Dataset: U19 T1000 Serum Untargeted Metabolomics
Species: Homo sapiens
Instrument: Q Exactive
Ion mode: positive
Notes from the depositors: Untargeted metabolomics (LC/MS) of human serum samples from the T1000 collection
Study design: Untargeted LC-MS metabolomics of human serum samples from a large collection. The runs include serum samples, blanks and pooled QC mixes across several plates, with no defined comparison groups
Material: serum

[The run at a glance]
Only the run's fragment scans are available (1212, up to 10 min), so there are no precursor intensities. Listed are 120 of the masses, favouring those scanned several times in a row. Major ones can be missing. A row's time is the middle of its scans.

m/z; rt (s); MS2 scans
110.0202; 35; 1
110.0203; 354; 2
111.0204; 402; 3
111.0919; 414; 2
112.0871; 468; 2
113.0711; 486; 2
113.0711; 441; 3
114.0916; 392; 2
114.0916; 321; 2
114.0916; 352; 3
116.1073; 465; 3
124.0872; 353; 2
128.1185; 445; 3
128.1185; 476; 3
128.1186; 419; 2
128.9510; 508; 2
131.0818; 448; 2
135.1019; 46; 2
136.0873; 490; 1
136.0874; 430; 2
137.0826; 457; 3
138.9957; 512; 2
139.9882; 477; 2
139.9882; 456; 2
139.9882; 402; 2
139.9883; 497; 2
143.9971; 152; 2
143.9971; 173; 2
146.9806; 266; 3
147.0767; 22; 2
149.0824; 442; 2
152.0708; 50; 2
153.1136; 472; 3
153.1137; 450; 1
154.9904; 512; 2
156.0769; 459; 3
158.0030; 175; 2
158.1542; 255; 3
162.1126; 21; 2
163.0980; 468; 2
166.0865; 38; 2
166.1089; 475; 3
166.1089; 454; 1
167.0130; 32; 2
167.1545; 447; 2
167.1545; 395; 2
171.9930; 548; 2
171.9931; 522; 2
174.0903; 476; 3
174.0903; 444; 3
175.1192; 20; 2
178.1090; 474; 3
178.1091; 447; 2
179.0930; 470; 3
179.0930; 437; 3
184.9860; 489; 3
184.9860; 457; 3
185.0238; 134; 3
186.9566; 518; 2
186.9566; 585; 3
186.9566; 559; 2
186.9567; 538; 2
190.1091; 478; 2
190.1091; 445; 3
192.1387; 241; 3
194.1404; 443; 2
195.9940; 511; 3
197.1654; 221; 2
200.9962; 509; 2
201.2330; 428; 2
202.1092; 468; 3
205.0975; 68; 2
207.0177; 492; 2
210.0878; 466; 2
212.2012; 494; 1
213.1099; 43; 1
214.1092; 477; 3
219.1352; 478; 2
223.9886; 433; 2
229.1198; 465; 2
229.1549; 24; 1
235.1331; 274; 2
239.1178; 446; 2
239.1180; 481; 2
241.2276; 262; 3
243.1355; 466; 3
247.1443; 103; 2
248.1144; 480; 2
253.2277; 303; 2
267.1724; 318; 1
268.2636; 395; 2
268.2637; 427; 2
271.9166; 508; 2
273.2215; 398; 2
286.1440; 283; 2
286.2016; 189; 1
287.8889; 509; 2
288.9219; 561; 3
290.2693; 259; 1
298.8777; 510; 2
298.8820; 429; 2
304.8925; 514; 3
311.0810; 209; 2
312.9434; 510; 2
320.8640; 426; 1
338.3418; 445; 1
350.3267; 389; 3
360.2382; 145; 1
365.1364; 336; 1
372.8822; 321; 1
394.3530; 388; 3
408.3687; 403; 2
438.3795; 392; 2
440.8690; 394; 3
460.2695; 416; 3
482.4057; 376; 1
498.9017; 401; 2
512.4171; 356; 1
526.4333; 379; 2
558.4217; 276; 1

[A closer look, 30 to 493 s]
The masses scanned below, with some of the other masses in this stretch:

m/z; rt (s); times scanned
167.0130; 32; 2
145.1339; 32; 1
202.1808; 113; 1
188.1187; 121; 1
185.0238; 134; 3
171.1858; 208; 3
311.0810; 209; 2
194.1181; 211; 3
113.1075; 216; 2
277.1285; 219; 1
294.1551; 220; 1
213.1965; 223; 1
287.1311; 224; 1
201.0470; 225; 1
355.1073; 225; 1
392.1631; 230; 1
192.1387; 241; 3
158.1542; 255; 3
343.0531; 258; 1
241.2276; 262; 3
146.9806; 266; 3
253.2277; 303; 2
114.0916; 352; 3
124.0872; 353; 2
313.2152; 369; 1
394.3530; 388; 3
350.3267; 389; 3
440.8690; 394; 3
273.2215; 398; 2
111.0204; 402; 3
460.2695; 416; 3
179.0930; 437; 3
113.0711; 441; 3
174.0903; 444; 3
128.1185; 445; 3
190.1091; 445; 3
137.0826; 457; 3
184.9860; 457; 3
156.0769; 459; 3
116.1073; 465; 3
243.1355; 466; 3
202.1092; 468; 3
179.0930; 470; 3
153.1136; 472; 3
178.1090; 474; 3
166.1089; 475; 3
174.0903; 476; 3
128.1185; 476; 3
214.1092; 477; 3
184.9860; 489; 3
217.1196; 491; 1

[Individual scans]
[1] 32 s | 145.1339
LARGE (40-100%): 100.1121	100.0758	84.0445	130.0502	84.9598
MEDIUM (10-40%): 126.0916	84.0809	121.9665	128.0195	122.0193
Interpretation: Tentative composition C7H17N2O+. Some main peaks are unassigned, so the spectrum may be mixed.

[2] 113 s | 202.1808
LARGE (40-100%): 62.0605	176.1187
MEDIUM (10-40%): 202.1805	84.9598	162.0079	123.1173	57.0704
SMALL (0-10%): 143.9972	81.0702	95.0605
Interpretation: Tentative composition C11H24NO2+. The call may need more than this one scan. Estimated probability 0.60.
Fragment ions: 57.0704: C4H9+ | 62.0605: C2H8NO+ | 81.0702: C6H9+ | 123.1173: C9H15+ | 202.1805: C11H24NO2+ (precursor)
Candidates for C11H23NO2 [M+H]+, with the chance of each: 4-Hydroxy-1-(2-hydroxyethyl)-2,2,6,6-tetramethylpiperidine, CC1(C)CC(O)CC(C)(C)N1CCO 0.46 | not listed 0.54

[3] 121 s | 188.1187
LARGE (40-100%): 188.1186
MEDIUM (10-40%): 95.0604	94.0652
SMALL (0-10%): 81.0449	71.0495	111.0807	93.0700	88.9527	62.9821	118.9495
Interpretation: Tentative composition C11H14N3+. The call may need more than this one scan. Estimated probability 0.81.
Fragment ions: 81.0449: C4H5N2+ | 93.0700: C7H9+ (C4H5N3 lost) | 94.0652: C6H8N+ (C5H6N2 lost) | 95.0604: C5H7N2+ (C6H7N lost) | 188.1186: C11H14N3+ (precursor)

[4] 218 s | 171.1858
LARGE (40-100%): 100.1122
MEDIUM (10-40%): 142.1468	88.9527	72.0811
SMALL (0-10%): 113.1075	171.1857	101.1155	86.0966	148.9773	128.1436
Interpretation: Ion C10H23N2+, likely [M+H]+ of C10H22N2; structure open. Estimated probability 0.89.
Fragment ions: 72.0811: C4H10N+ (C6H13N lost) | 86.0966: C5H12N+ (C5H11N lost) | 100.1122: C6H14N+ (C4H9N lost) | 113.1075: C6H13N2+ (C4H10 lost) | 128.1436: C8H18N+ (C2H5N lost) | 171.1857: C10H23N2+ (precursor)
Candidates for C10H22N2 [M+H]+, with the chance of each: N,N,N',N'-tetraethylethene-1,2-diamine, CCN(C=CN(CC)CC)CC 0.17 | not listed 0.83

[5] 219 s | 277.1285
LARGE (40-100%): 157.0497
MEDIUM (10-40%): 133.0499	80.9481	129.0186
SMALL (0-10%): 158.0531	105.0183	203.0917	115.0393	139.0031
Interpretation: [M+H]+, C12H20O7, C(C(=O)OCC)C(O)(CC(=O)OCC)C(=O)OCC, Triethyl citrate [level 2].
Fragment ions: 105.0183: C3H5O4+ | 115.0393: C5H7O3+ | 129.0186: C5H5O4+ | 133.0499: C5H9O4+ | 157.0497: C7H9O4+ | 203.0917: C9H15O5+ (C3H6O2 lost)

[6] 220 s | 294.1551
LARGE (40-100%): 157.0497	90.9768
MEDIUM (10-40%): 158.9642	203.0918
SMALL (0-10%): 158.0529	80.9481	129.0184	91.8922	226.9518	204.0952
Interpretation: Comes out with scan 5, and the two masses fit one molecule, C12H20O7, as [M+H]+ there and [M+NH4]+ here. Likely Triethyl citrate, CCOC(=O)CC(O)(CC(=O)OCC)C(=O)OCC (C12H20O7, [M+NH4]+). Estimated probability 0.89.
Fragment ions: 129.0184: C5H5O4+ | 157.0497: C7H9O4+ | 203.0918: C9H15O5+ (C3H9NO2 lost)
Candidates for C12H20O7 [M+NH4]+, with the chance of each: Triethyl citrate, CCOC(=O)CC(O)(CC(=O)OCC)C(=O)OCC 0.89 | not listed 0.11

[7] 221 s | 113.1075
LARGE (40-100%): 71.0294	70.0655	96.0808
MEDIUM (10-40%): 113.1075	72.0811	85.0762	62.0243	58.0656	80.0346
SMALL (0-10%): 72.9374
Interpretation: Ion C6H13N2+, likely [M+H]+ of C6H12N2; structure open. Estimated probability 0.90.
Fragment ions: 58.0656: C3H8N+ (C3H5N lost) | 70.0655: C4H8N+ (C2H5N lost) | 72.0811: C4H10N+ (C2H3N lost) | 85.0762: C4H9N2+ (C2H4 lost) | 96.0808: C6H10N+ (NH3 lost) | 113.1075: C6H13N2+ (precursor)

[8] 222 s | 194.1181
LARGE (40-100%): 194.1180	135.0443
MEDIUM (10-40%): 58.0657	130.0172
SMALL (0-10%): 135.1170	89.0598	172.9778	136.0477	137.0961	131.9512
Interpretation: Tentative composition C11H16NO2+. Estimated probability 0.62.
Fragment ions: 58.0657: C3H8N+ | 135.0443: C8H7O2+ (C3H9N lost) | 135.1170: C10H15+ (CHNO2 lost) | 137.0961: C9H13O+ (C2H3NO lost) | 194.1180: C11H16NO2+ (precursor)
Candidates, with the chance of each: (3-carboxyphenyl)methyl-trimethylazanium, C[N+](C)(C)Cc1cccc(C(=O)O)c1 as [M]+ 0.34 | (4-carboxyphenyl)methyl-trimethylazanium, C[N+](C)(C)Cc1ccc(C(=O)O)cc1 as [M]+ 0.12 | 1,3-Benzodioxolylbutanamine, CCC(N)Cc1ccc2c(c1)OCO2 as [M+H]+ 0.05 | not listed 0.49

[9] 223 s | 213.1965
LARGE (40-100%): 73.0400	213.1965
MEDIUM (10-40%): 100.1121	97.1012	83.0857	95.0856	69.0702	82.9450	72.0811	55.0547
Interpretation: Ion C12H25N2O+, likely [M+H]+ of C12H24N2O; structure open. Estimated probability 0.83.
Fragment ions: 55.0547: C4H7+ | 69.0702: C5H9+ | 72.0811: C4H10N+ | 73.0400: C2H5N2O+ | 83.0857: C6H11+ | 95.0856: C7H11+ | 97.1012: C7H13+ | 100.1121: C6H14N+ | 213.1965: C12H25N2O+ (precursor)

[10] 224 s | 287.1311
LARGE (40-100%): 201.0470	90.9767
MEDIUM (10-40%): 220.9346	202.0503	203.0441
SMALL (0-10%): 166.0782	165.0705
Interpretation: 1-[(4-Chlorophenyl)phenylmethyl]piperazine, Clc1ccc(C(c2ccccc2)N2CCNCC2)cc1; C17H19ClN2, [M+H]+. No standard was run. Some main peaks are unassigned, so the spectrum may be mixed.

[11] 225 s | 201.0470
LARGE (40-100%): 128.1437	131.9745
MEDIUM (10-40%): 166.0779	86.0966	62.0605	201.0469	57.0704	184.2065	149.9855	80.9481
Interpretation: Fragments with one fitting formula: 62.0605 C2H8NO+. No confident formula. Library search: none.

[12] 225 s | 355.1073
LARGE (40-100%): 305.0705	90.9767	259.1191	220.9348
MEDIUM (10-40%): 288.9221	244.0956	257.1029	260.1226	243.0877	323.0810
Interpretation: Ion C14H19N4O5S+, likely [M+H]+ of C14H18N4O5S; structure open. This scan alone may not settle the call. Estimated probability 0.90.
Fragment ions: 243.0877: C12H11N4O2+ | 244.0956: C12H12N4O2+• | 257.1029: C13H13N4O2+ | 259.1191: C13H15N4O2+ (CH4O3S lost) | 305.0705: C13H13N4O3S+ | 323.0810: C13H15N4O4S+ (CH4O lost)

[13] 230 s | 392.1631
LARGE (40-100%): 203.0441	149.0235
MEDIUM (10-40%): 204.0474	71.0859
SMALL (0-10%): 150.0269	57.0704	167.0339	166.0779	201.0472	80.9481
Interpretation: Fragments with one fitting formula: 71.0859 C5H11+, 57.0704 C4H9+. No confident formula. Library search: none.

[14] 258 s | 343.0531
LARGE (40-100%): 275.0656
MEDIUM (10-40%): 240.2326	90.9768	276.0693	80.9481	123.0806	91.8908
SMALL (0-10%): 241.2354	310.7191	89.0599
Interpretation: Fragments with one fitting formula: 123.0806 C8H11O+, 89.0599 C4H9O2+. No confident formula. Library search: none.

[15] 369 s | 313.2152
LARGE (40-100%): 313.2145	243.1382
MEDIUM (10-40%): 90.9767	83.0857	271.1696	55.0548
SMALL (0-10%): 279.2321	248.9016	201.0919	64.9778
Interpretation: Fragments with one fitting formula: 83.0857 C6H11+. No confident formula. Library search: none.

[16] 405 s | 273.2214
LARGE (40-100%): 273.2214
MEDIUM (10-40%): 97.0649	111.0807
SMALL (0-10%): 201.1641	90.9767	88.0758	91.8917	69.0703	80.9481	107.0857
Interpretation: Ion C19H29O+, likely [M+H]+ of C19H28O; structure open. Estimated probability 0.76.
Fragment ions: 69.0703: C5H9+ | 97.0649: C6H9O+ | 107.0857: C8H11+ | 111.0807: C7H11O+ | 201.1641: C15H21+ (C4H8O lost) | 273.2214: C19H29O+ (precursor)

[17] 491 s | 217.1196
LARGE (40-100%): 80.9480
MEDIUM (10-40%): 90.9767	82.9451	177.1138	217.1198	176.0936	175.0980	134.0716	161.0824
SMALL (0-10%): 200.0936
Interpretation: Tentative composition C10H13N6+. This scan alone may not settle the call. Some main peaks are unassigned, so the spectrum may be mixed.

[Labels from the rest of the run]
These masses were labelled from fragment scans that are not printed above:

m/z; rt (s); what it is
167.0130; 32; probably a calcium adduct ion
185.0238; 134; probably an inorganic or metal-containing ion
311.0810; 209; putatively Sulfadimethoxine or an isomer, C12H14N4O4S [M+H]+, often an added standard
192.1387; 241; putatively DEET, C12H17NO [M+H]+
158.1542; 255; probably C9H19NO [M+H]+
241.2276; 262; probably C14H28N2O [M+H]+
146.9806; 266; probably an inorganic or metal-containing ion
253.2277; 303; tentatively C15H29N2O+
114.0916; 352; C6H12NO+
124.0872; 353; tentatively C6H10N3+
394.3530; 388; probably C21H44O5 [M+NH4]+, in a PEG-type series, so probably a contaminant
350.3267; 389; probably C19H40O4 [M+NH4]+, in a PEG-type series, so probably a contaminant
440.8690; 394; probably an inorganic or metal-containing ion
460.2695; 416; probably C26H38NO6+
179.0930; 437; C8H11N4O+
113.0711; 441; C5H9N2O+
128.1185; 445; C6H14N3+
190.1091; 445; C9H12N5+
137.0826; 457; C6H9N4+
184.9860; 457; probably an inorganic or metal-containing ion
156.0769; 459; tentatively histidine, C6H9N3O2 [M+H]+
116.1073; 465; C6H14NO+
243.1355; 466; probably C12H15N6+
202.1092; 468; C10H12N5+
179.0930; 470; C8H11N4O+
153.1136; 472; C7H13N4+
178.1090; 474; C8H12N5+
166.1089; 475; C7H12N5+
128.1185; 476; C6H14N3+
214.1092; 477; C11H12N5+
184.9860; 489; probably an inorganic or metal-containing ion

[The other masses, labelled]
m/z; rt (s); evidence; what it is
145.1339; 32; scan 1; tentatively C7H17N2O+ (the spectrum may be mixed)
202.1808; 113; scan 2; tentatively C11H24NO2+
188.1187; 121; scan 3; tentatively C11H14N3+
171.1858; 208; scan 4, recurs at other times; probably C10H22N2 [M+H]+ (perhaps background, or a peak's tail)
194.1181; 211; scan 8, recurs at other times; tentatively C11H16NO2+ (perhaps background, or a peak's tail)
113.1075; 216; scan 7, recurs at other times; probably C6H12N2 [M+H]+ (perhaps background, or a peak's tail)
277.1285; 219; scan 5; putatively Triethyl citrate, C12H20O7 [M+H]+, usually a lab contaminant
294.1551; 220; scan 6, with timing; probably [M+NH4]+ of the molecule that gives 277.1285 (putatively Triethyl citrate), usually a lab contaminant
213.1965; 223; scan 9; probably C12H24N2O [M+H]+
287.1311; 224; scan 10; likely 1-[(4-Chlorophenyl)phenylmethyl]piperazine, C17H19ClN2 [M+H]+ (the spectrum may be mixed)
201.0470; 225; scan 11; unlabelled
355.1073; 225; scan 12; probably C14H18N4O5S [M+H]+
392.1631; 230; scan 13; unlabelled
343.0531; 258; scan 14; unlabelled
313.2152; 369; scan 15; unlabelled
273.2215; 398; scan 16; probably C19H28O [M+H]+
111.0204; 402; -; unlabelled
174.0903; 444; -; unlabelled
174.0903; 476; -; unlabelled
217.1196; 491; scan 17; tentatively C10H13N6+ (the spectrum may be mixed)

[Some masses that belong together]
- At 219 s, 2 masses probably come from one molecule, putatively Triethyl citrate (C12H20O7), usually a lab contaminant: 277.1285 [M+H]+ and 294.1551 [M+NH4]+.